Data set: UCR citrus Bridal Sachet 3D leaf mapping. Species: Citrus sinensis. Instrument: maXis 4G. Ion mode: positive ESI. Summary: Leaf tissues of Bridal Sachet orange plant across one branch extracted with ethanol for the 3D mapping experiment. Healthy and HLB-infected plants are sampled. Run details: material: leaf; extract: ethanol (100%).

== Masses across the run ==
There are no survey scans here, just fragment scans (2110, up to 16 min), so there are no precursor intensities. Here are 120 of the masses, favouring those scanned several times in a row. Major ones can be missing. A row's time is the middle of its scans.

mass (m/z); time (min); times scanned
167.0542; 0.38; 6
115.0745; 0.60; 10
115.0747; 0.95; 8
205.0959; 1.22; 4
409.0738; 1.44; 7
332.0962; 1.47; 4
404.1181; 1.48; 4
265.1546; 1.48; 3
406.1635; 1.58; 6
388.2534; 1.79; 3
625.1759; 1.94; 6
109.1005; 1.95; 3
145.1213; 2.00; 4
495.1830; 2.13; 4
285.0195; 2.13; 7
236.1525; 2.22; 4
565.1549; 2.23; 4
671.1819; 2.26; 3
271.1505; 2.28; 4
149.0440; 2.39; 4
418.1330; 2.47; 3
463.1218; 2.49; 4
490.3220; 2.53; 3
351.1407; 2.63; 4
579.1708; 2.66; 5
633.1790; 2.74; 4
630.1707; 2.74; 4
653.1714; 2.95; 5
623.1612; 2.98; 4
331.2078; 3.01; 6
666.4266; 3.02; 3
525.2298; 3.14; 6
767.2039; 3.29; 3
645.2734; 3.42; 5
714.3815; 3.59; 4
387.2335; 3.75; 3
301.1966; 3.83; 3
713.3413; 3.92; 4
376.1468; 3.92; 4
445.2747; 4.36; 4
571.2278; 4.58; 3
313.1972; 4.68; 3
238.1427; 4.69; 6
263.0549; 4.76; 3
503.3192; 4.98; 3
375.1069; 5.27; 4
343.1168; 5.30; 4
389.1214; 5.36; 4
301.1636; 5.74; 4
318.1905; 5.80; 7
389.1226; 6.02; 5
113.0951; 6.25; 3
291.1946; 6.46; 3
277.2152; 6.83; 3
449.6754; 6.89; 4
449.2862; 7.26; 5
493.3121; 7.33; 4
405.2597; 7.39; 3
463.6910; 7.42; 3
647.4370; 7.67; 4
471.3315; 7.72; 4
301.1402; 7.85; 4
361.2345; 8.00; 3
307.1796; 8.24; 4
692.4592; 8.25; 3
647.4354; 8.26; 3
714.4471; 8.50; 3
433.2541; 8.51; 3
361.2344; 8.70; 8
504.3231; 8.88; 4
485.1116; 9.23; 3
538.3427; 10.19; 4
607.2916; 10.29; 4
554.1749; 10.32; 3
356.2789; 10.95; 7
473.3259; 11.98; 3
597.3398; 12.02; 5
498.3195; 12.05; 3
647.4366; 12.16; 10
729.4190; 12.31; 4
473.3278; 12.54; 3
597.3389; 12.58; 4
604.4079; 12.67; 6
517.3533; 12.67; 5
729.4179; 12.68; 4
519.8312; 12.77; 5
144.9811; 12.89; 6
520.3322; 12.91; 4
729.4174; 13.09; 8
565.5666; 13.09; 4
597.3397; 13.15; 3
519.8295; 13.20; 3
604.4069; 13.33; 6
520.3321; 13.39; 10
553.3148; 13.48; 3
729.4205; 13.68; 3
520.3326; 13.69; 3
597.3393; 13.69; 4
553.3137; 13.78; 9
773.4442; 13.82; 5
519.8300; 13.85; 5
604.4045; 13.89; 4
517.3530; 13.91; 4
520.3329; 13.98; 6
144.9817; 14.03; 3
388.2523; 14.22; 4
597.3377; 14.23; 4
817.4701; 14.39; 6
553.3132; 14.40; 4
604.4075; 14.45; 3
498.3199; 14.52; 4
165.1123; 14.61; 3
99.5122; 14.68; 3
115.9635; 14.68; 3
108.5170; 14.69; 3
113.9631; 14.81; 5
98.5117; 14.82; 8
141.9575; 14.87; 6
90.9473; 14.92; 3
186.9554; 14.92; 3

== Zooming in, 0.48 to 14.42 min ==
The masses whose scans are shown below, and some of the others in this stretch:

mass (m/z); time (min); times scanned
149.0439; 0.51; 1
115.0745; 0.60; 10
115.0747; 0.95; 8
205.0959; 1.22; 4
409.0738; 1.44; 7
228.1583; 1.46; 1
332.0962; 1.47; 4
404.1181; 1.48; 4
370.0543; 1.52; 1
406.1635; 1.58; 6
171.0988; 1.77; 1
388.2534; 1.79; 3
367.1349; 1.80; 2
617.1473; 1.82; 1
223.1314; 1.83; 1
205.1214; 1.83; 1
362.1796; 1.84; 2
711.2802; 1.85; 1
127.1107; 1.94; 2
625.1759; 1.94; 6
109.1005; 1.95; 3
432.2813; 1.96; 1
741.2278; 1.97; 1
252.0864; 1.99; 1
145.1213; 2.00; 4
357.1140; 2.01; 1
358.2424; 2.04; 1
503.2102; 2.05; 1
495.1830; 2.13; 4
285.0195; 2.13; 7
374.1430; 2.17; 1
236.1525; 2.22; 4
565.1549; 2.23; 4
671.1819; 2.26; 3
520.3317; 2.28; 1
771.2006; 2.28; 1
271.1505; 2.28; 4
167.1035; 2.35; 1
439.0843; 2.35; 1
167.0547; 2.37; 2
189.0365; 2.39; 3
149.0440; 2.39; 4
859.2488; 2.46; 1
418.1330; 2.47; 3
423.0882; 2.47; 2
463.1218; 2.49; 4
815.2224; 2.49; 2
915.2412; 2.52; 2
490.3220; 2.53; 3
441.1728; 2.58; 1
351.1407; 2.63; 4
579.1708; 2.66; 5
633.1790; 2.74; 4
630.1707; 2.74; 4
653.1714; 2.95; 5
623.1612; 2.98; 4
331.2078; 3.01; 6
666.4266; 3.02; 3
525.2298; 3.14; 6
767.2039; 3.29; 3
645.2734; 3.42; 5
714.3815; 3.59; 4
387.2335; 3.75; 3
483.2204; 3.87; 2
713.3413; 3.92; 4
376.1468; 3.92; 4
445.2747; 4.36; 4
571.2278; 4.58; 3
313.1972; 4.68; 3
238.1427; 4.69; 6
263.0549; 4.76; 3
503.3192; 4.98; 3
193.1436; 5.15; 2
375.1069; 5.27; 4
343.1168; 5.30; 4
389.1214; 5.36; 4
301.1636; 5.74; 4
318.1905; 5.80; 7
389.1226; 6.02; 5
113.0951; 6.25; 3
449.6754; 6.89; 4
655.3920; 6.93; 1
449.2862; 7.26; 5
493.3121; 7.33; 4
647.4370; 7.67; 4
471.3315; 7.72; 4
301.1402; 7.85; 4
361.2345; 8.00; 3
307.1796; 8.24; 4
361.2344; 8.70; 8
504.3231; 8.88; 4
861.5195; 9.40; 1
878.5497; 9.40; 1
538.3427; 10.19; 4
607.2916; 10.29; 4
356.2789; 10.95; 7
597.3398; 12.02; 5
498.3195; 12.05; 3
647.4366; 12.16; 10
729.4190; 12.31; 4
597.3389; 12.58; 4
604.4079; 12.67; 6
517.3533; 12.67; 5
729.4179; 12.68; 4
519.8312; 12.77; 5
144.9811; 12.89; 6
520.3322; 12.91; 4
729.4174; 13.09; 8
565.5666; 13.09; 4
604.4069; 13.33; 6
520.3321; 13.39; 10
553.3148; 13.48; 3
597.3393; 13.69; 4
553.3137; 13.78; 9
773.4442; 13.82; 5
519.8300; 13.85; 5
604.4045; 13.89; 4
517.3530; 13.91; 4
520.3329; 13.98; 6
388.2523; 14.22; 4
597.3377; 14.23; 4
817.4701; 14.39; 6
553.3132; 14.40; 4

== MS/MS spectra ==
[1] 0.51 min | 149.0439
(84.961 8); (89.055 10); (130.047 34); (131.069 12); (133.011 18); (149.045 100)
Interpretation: Tentative composition C5H9O5+. This ion alone may not settle the call.

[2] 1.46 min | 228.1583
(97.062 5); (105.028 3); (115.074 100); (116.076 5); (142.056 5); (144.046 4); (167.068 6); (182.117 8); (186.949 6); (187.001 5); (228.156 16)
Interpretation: Tentative composition C12H22NO3+. A better scan would help confirm this. Estimated probability 0.76.
Fragment ions:
- 115.074: C6H11O2+
- 182.117: C10H16NO2+ (loss of C2H6O)
- 228.156: C12H22NO3+ precursor

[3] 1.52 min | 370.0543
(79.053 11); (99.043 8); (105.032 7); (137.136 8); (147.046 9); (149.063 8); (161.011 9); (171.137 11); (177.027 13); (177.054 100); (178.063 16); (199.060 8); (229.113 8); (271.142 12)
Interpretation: Tentative composition C13H17KNO9+. This ion alone may not settle the call. Estimated probability 0.70.
Fragment ions:
- 79.053: C6H7+
- 99.043: C5H7O2+
- 105.032: C7H5O+
- 177.054: C10H9O3+
- 199.060: C9H11O5+

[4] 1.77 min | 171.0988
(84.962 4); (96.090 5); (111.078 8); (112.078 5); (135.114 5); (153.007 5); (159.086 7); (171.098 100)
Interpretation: Tentative composition C7H16NaO3+. This ion alone may not settle the call.

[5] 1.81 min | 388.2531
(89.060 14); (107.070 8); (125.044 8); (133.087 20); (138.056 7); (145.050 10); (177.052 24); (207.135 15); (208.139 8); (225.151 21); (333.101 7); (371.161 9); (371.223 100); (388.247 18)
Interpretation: Ion formula C16H38NO9+; adduct and structure open. Estimated probability 0.97. Class: Organooxygen compounds. A better scan would help confirm this.
Fragment ions:
- 89.060: C4H9O2+
- 107.070: C4H11O3+
- 125.044: C3H9O5+
- 145.050: C6H9O4+
- 177.052: C10H9O3+
- 371.223: C16H35O9+ (loss of NH3)

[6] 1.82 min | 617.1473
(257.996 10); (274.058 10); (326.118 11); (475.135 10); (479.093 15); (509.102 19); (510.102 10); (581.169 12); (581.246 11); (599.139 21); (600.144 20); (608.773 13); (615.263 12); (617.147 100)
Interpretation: Tentative composition C27H30NaO15+. Estimated probability 0.87.
Structure candidates for C27H30O15 [M+Na]+, most likely first:
- Vicenin 2, O=c1cc(-c2ccc(O)cc2)oc2c(C3OC(CO)C(O)C(O)C3O)c(O)c(C3OC(CO)C(O)C(O)C3O)c(O)c12 (0.34)
- O=c1c(-c2ccc(O)cc2)coc2c(C3OC(CO)C(O)C(O)C3O)c(O)c(C3OC(CO)C(O)C(O)C3O)c(O)c12 (0.04)
- other (0.62)
Fragment ions:
- 475.135: C25H24NaO8+
- 599.139: C27H28NaO14+ (loss of H2O)
- 617.147: C27H30NaO15+ precursor

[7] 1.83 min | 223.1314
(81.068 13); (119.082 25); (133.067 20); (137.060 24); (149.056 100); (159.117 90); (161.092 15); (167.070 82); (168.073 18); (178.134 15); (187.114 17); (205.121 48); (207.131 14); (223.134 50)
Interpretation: Tentative composition C13H19O3+. Estimated probability 0.63.
Fragment ions:
- 81.068: C6H9+
- 137.060: C8H9O2+ (loss of C5H10O)
- 159.117: C12H15+ (loss of CH2O2 + H2O)
- 167.070: C9H11O3+ (loss of C4H8)
- 205.121: C13H17O2+ (loss of H2O)
- 223.134: C13H19O3+ precursor

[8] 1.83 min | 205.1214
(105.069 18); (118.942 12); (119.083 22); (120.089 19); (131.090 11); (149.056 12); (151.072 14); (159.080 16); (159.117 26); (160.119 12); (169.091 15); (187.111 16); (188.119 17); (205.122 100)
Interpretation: Ion formula C13H17O2+; adduct and structure open.

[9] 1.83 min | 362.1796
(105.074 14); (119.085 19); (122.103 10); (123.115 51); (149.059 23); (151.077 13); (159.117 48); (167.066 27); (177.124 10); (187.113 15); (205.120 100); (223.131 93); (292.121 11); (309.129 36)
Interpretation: Likely formula C16H24O8 ([M+NH4]+, ion C16H28NO8+). Estimated probability 0.83.
Fragment ions:
- 119.085: C9H11+
- 123.115: C9H15+
- 149.059: C9H9O2+
- 159.117: C12H15+
- 187.113: C13H15O+
- 205.120: C13H17O2+
- 223.131: C13H19O3+
- 309.129: C16H21O6+ (loss of 2 H2O + NH3)

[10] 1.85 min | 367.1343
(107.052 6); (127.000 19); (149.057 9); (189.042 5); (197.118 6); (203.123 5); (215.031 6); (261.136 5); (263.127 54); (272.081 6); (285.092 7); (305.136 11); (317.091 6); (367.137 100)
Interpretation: Comes out with scan 9, and together they fit one molecule, C16H24O8, as [M+NH4]+ there and [M+Na]+ here. So this ion is probably C16H24NaO8+.
Fragment ions:
- 127.000: C3H4NaO4+
- 149.057: C7H10NaO2+
- 197.118: C11H17O3+
- 285.092: C11H18NaO7+ (loss of C5H6O)
- 305.136: C15H22NaO5+ (loss of CH2O3)
- 367.137: C16H24NaO8+ precursor

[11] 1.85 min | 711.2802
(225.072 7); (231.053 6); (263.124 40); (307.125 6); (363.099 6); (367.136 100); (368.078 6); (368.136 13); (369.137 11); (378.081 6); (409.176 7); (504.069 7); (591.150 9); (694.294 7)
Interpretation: Elutes with scan 9, and the two masses fit one molecule, C16H24O8, as [M+NH4]+ there and [2M+Na]+ here. That would make the ion C32H48NaO16+.
Fragment ions:
- 225.072: C9H14NaO5+

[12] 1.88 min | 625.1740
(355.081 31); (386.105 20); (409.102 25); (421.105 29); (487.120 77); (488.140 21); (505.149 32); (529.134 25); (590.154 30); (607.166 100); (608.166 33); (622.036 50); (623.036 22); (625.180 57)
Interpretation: Tentative composition C28H33O16+. Estimated probability 0.84.
Fragment ions:
- 355.081: C19H15O7+
- 487.120: C24H23O11+
- 505.149: C21H29O14+
- 529.134: C26H25O12+
- 607.166: C28H31O15+ (loss of H2O)
- 625.180: C28H33O16+ precursor

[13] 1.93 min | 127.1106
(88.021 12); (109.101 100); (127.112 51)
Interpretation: Tentative composition C8H15O+. Estimated probability 0.88.
Fragment ions:
- 109.101: C8H13+ (loss of H2O)
- 127.112: C8H15O+ precursor

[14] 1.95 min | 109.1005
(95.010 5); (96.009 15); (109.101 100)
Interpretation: Ion formula C8H13+; adduct and structure open. A better scan would help confirm this.

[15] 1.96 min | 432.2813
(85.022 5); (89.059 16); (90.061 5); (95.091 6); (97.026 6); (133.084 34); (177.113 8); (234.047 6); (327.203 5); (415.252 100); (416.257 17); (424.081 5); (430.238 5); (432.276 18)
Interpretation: Likely Nonaethylene glycol, OCCOCCOCCOCCOCCOCCOCCOCCOCCO (C18H38O10, [M+NH4]+). Estimated probability 0.80. Class: Organooxygen compounds.
Structure candidates for C18H38O10 [M+NH4]+, most likely first:
- Nonaethylene glycol, OCCOCCOCCOCCOCCOCCOCCOCCOCCO (0.80)
- other (0.20)
Fragment ions:
- 89.059: C4H9O2+
- 133.084: C6H13O3+
- 177.113: C8H17O4+
- 234.047: C4H12NO10+
- 415.252: C18H39O10+ (loss of NH3)
- 432.276: C18H42NO10+ precursor

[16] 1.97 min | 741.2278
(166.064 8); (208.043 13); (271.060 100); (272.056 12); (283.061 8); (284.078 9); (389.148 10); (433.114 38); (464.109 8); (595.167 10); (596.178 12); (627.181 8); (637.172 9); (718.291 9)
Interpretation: Tentative composition C33H41O19+. Estimated probability 0.83.
Fragment ions:
- 271.060: C15H11O5+
- 283.061: C16H11O5+
- 595.167: C27H31O15+
- 637.172: C29H33O16+

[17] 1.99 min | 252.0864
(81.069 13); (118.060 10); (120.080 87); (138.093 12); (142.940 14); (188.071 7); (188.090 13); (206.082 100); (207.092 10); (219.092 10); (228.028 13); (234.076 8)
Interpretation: Tentative composition C12H14NO5+. A better scan would help confirm this.

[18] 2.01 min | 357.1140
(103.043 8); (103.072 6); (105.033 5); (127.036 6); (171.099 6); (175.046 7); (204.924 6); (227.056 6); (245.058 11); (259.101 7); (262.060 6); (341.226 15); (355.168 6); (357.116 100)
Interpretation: Ion formula C14H22NaO9+; adduct and structure open. This ion alone may not settle the call.

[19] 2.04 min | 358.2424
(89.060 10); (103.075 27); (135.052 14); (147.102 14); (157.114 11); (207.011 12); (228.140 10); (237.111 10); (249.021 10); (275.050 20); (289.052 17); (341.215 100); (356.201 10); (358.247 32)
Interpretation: Likely formula C15H32O8 ([M+NH4]+, ion C15H36NO8+). Estimated probability 0.92. Class: Organooxygen compounds. A better scan would help confirm this.
Structure candidates for C15H32O8 [M+NH4]+, most likely first:
- COCCOCCOCCOCCOCCOCCOCCO (0.40)
- OCCCOCCOCCOCCOCCOCCOCCO (0.22)
- CC(O)COCCOCCOCCOCCOCCOCCO (0.03)
- other (0.35)
Fragment ions:
- 89.060: C4H9O2+
- 103.075: C5H11O2+
- 147.102: C7H15O3+
- 341.215: C15H33O8+ (loss of NH3)

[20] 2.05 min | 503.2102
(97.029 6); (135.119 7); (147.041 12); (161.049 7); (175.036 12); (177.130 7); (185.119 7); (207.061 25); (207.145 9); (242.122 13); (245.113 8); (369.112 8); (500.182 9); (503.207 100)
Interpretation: Ion formula C21H36NaO12+; adduct and structure open. This ion alone may not settle the call.

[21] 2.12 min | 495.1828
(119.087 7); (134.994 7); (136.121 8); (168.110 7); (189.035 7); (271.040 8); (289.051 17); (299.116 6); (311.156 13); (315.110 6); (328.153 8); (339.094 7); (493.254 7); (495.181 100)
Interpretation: Tentative composition C24H31O11+. A better scan would help confirm this.

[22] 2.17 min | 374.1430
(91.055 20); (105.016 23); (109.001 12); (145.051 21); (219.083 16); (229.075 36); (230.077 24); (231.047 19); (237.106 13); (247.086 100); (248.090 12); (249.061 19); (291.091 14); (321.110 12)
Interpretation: Ion formula C16H24NO9+; adduct and structure open. A better scan would help confirm this. Estimated probability 0.97.
Fragment ions:
- 91.055: C7H7+
- 105.016: C3H5O4+
- 231.047: C9H11O7+
- 249.061: C9H13O8+

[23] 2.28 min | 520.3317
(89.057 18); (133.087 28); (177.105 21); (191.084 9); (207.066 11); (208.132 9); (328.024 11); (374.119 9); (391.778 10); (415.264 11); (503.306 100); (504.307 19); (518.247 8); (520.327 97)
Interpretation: Tentative composition C22H50NO12+. A better scan would help confirm this. Estimated probability 0.74.
Fragment ions:
- 191.084: C15H11+
- 207.066: C11H11O4+
- 208.132: C12H18NO2+
- 503.306: C22H47O12+ (loss of NH3)
- 520.327: C22H50NO12+ precursor

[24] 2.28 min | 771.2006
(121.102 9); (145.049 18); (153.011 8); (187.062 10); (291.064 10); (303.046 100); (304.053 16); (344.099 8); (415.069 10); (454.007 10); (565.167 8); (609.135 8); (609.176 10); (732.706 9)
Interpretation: Tentative composition C33H39O21+. Estimated probability 0.75. Class: Flavonoids.
Fragment ions:
- 121.102: C9H13+
- 145.049: C6H9O4+
- 291.064: C18H11O4+
- 303.046: C15H11O7+
- 415.069: C13H19O15+
- 565.167: C30H29O11+
- 609.176: C28H33O15+

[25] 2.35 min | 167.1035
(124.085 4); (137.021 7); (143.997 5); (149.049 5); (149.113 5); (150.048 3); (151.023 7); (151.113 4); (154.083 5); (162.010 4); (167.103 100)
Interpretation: Reads as siloxane background ion. A better scan would help confirm this. Estimated probability 0.93.

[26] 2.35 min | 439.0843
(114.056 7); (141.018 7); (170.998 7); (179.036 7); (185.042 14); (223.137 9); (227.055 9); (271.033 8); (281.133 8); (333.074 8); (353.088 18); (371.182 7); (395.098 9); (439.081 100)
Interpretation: Tentative composition C17H20NaO12+. This ion alone may not settle the call.

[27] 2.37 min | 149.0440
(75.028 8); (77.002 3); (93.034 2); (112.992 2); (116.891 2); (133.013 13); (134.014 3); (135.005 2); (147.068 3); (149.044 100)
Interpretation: Tentative composition C5H9O5+.

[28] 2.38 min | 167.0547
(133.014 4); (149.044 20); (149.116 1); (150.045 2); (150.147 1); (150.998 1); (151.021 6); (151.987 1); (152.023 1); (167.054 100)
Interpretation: Likely formula C5H10O6 ([M+H]+, ion C5H11O6+). A better scan would help confirm this. Estimated probability 0.78.
Structure candidates for C5H10O6 [M+H]+, most likely first:
- Xylonic acid, O=C(O)C(O)C(O)C(O)CO (0.24)
- Xylan,Birch, OC1OC(O)C(O)C(O)C1O (0.05)
- other (0.71)
Fragment ions:
- 133.014: C4H5O5+
- 149.044: C5H9O5+ (loss of H2O)
- 167.054: C5H11O6+ precursor

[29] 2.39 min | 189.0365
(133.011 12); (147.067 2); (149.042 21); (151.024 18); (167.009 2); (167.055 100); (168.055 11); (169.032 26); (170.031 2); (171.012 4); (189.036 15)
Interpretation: Appears at about the same time as scan 28, and together they fit one molecule, C5H10O6, as [M+H]+ there and [M+Na]+ here. Without that clue: Reads as siloxane background ion. Estimated probability 0.95.

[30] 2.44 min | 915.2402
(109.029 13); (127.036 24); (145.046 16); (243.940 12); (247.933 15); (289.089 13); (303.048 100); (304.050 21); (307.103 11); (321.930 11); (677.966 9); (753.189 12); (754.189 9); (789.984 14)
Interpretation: Likely formula C39H50O27 ([M+H-2H2O]+, ion C39H47O25+). Estimated probability 0.75. Class: Flavonoids.
Fragment ions:
- 109.029: C6H5O2+
- 289.089: C12H17O8+
- 303.048: C15H11O7+
- 307.103: C12H19O9+

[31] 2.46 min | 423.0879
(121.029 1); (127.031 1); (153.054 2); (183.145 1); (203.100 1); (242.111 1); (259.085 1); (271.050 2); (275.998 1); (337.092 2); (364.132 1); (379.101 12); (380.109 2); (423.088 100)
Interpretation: Tentative composition C17H20NaO11+. A better scan would help confirm this. Estimated probability 0.82.
Fragment ions:
- 121.029: C7H5O2+
- 153.054: C8H9O3+
- 337.092: C16H17O8+ (loss of CH3NaO3)
- 379.101: C16H20NaO9+ (loss of CO2)
- 423.088: C17H20NaO11+ precursor

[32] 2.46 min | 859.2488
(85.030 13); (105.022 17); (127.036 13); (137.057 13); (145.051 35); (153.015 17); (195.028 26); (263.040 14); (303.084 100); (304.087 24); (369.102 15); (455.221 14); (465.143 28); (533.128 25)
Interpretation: Tentative composition C37H47O23+. Estimated probability 0.81.
Structure candidates for C37H46O23 [M+H]+, most likely first:
- CC1OC(OCC2OC(Oc3c(-c4ccc(O)cc4)oc4cc(O)cc(O)c4c3=O)C(OC3OCC(O)C(O)C3O)C(O)C2O)C(O)C(OC2OCC(O)C(O)C2O)C1O (0.10)
- other (0.90)
Fragment ions:
- 195.028: C9H7O5+
- 263.040: C9H11O9+
- 303.084: C16H15O6+
- 369.102: C13H21O12+
- 455.221: C30H31O4+

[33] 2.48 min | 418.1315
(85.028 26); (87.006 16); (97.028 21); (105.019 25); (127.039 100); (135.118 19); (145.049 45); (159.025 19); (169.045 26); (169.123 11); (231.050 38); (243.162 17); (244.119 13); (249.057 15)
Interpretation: Likely formula C17H20O11 ([M+NH4]+, ion C17H24NO11+). A better scan would help confirm this. Estimated probability 0.93.
Structure candidates for C17H20O11 [M+NH4]+, most likely first:
- COC(=O)c1ccccc1OC1OC(COC(=O)CC(=O)O)C(O)C(O)C1O (in silico) (0.10)
- other (0.90)
Fragment ions:
- 85.028: C4H5O2+
- 87.006: C3H3O3+
- 97.028: C5H5O2+
- 105.019: C3H5O4+
- 127.039: C6H7O3+
- 135.118: C10H15+
- 145.049: C6H9O4+
- 169.123: C10H17O2+
- 231.050: C9H11O7+
- 244.119: C11H18NO5+
- 249.057: C9H13O8+

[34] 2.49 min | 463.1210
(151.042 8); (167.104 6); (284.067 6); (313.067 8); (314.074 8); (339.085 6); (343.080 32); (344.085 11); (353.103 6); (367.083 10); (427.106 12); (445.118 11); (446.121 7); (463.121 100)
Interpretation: Tentative composition C22H23O11+. Estimated probability 0.89.
Fragment ions:
- 313.067: C17H13O6+
- 339.085: C19H15O6+
- 343.080: C18H15O7+
- 367.083: C20H15O7+
- 463.121: C22H23O11+ precursor

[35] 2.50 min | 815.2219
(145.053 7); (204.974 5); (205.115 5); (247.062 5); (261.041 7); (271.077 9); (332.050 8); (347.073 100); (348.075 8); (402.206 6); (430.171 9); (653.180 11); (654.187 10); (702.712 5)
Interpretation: Tentative composition C35H43O22+. Estimated probability 0.60.
Fragment ions:
- 261.041: C13H9O6+
- 347.073: C17H15O8+

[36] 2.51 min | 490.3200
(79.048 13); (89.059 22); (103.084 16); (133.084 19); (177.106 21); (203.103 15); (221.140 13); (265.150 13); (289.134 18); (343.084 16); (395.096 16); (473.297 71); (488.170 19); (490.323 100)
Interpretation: Tentative composition C21H48NO11+. A better scan would help confirm this.

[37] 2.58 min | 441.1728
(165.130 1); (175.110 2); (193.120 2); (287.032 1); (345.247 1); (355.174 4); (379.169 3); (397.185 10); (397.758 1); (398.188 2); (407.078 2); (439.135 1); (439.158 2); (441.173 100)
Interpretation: Tentative composition C19H30NaO10+. Estimated probability 0.62.
Fragment ions:
- 175.110: C12H15O+
- 379.169: C18H28NaO7+ (loss of CH2O3)
- 397.185: C18H30NaO8+ (loss of CO2)
- 441.173: C19H30NaO10+ precursor

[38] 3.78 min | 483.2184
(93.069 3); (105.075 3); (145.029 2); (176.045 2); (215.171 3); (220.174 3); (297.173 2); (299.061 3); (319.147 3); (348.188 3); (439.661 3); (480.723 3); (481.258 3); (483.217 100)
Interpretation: Tentative composition C22H36NaO10+. The call may need more than this one scan.

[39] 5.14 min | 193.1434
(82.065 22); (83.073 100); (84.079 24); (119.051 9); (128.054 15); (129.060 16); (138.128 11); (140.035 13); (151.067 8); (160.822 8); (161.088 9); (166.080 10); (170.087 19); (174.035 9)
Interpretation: Small ions: 138.128 C9H16N+, 82.065 C5H8N+. Formula: undetermined. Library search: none.

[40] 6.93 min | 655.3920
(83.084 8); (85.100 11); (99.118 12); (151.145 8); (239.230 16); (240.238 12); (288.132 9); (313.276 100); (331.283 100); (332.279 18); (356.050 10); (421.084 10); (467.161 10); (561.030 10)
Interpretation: Tentative composition C31H59O14+.

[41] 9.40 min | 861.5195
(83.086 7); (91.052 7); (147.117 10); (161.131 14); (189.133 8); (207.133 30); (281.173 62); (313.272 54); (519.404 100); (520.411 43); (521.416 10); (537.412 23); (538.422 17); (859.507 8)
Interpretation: Neutral losses: C12H20O10 to 537.412. Small ions: 147.117 C11H15+, 83.086 C6H11+. Formula: undetermined. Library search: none.

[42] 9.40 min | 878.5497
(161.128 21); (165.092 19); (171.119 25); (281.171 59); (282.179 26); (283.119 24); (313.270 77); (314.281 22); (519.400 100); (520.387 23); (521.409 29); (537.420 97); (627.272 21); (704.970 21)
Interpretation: Formula: undetermined. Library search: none.

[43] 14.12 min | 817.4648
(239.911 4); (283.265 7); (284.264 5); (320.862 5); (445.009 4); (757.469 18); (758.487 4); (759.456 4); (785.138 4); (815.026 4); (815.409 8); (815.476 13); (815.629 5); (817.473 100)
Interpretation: Tentative composition C40H74KO14+. This ion alone may not settle the call.

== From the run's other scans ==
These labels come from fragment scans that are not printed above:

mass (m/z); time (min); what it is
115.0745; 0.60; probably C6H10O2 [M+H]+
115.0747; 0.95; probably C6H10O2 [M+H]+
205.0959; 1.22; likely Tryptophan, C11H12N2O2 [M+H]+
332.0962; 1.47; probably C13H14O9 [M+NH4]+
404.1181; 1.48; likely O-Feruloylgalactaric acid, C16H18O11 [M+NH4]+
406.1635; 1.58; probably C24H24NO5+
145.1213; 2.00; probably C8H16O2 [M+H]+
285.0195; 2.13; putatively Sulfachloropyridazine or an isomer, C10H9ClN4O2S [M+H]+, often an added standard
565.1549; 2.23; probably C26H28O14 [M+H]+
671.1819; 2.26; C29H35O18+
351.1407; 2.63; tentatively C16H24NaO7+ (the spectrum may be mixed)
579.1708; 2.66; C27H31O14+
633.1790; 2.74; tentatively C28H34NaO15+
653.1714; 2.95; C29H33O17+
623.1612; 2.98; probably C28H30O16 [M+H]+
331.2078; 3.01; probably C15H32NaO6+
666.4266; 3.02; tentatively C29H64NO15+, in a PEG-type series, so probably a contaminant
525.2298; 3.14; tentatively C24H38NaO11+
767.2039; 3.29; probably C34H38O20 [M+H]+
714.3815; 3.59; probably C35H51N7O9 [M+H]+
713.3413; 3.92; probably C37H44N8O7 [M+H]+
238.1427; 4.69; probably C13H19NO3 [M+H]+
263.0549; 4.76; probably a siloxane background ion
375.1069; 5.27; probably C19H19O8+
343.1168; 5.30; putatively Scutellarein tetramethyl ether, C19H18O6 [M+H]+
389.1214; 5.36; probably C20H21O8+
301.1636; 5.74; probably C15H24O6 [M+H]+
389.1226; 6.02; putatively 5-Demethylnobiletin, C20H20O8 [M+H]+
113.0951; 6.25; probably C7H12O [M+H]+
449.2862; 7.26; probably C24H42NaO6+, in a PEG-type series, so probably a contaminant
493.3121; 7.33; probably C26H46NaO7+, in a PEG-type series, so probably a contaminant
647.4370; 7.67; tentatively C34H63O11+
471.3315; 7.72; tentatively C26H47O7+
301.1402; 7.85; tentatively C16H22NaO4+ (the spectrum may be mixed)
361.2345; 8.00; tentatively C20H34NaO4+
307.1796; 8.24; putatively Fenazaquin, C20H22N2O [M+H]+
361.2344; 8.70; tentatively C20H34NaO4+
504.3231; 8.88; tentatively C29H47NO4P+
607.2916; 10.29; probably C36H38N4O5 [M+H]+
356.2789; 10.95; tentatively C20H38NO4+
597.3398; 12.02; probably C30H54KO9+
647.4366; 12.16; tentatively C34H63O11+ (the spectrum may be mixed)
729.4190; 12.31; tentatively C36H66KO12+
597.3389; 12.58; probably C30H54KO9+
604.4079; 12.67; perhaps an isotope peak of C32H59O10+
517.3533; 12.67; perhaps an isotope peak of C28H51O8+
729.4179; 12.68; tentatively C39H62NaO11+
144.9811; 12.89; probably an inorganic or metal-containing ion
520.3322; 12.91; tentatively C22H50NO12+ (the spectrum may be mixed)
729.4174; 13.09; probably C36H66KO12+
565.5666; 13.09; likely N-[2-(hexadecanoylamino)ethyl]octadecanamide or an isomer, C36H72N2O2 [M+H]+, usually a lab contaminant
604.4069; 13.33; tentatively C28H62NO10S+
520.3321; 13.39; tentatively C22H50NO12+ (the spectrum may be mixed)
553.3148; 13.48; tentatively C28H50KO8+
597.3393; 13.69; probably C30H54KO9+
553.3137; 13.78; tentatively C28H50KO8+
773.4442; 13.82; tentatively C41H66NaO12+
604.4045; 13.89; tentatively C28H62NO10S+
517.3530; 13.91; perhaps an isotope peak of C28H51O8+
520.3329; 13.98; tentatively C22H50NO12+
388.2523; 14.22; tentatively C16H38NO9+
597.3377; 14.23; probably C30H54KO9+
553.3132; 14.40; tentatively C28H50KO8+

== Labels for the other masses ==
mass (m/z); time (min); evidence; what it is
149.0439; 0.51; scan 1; tentatively C5H9O5+
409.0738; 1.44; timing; probably [M+Na]+ of the molecule that gives 404.1181 (likely O-Feruloylgalactaric acid)
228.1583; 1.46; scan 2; tentatively C12H22NO3+
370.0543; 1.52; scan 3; tentatively C13H17KNO9+
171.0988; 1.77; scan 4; tentatively C7H16NaO3+
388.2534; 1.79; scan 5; probably C16H38NO9+
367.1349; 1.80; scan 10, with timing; probably [M+Na]+ of the molecule that gives 362.1796 (C16H24O8)
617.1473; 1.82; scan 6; tentatively C27H30NaO15+
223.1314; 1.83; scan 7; tentatively C13H19O3+
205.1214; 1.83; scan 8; probably C13H17O2+
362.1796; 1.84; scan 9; probably C16H24O8 [M+NH4]+
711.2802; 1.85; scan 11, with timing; probably [2M+Na]+ of the molecule that gives 362.1796 (C16H24O8)
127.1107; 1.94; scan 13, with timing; probably [M+H-H2O]+ of the molecule that gives 145.1213 (C8H16O2)
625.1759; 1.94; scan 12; tentatively C28H33O16+
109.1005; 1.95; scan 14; probably C8H13+
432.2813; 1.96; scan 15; likely Nonaethylene glycol, C18H38O10 [M+NH4]+, usually a lab contaminant
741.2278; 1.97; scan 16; tentatively C33H41O19+
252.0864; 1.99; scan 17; tentatively C12H14NO5+
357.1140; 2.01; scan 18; probably C14H22NaO9+
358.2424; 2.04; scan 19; probably C15H32O8 [M+NH4]+
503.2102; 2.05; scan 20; probably C21H36NaO12+
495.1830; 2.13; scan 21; tentatively C24H31O11+
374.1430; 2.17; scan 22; probably C16H24NO9+
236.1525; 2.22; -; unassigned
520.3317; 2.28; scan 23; tentatively C22H50NO12+
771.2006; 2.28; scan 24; tentatively C33H39O21+
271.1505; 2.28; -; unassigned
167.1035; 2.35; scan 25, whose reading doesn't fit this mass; unassigned
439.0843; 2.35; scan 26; tentatively C17H20NaO12+
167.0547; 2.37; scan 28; probably C5H10O6 [M+H]+
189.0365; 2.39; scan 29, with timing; probably [M+Na]+ of the molecule that gives 167.0547 (C5H10O6)
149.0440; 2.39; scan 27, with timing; probably [M+H-H2O]+ of the molecule that gives 167.0547 (C5H10O6)
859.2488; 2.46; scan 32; tentatively C37H47O23+
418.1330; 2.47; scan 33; probably C17H20O11 [M+NH4]+
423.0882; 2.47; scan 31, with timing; probably [M+Na]+ of the molecule that gives 418.1330 (C17H20O11)
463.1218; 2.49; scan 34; tentatively C22H23O11+
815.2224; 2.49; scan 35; tentatively C35H43O22+
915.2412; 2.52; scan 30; probably C39H50O27 [M+H-2H2O]+
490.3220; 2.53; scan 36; tentatively C21H48NO11+, in a PEG-type series, so probably a contaminant
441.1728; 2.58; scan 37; tentatively C19H30NaO10+
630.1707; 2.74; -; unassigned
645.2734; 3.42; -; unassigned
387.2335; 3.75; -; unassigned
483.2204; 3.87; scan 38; tentatively C22H36NaO10+
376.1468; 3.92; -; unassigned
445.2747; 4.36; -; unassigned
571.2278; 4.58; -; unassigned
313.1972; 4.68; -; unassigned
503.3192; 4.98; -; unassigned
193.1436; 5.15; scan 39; unassigned
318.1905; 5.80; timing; probably [M+NH4]+ of the molecule that gives 301.1636 (C15H24O6)
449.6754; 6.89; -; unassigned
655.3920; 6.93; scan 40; tentatively C31H59O14+
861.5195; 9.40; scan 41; unassigned
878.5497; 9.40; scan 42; unassigned
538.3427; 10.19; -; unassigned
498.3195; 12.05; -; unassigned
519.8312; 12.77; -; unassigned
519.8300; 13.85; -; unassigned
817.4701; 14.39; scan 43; tentatively C40H74KO14+

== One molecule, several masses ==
- At 1.48 min, 2 masses probably come from one molecule, likely O-Feruloylgalactaric acid (C16H18O11): 404.1181 [M+NH4]+ and 409.0738 [M+Na]+.
- At 1.84 min, 3 masses probably come from one molecule, C16H24O8: 362.1796 [M+NH4]+, 367.1349 [M+Na]+ and 711.2802 [2M+Na]+.
- At 2.00 min, 2 masses probably come from one molecule, C8H16O2: 145.1213 [M+H]+ and 127.1107 [M+H-H2O]+.
- At 2.37 min, 3 masses probably come from one molecule, C5H10O6: 167.0547 [M+H]+, 189.0365 [M+Na]+ and 149.0440 [M+H-H2O]+.
- At 2.47 min, 2 masses probably come from one molecule, C17H20O11: 418.1330 [M+NH4]+ and 423.0882 [M+Na]+.
- At 5.74 min, 2 masses probably come from one molecule, C15H24O6: 301.1636 [M+H]+ and 318.1905 [M+NH4]+.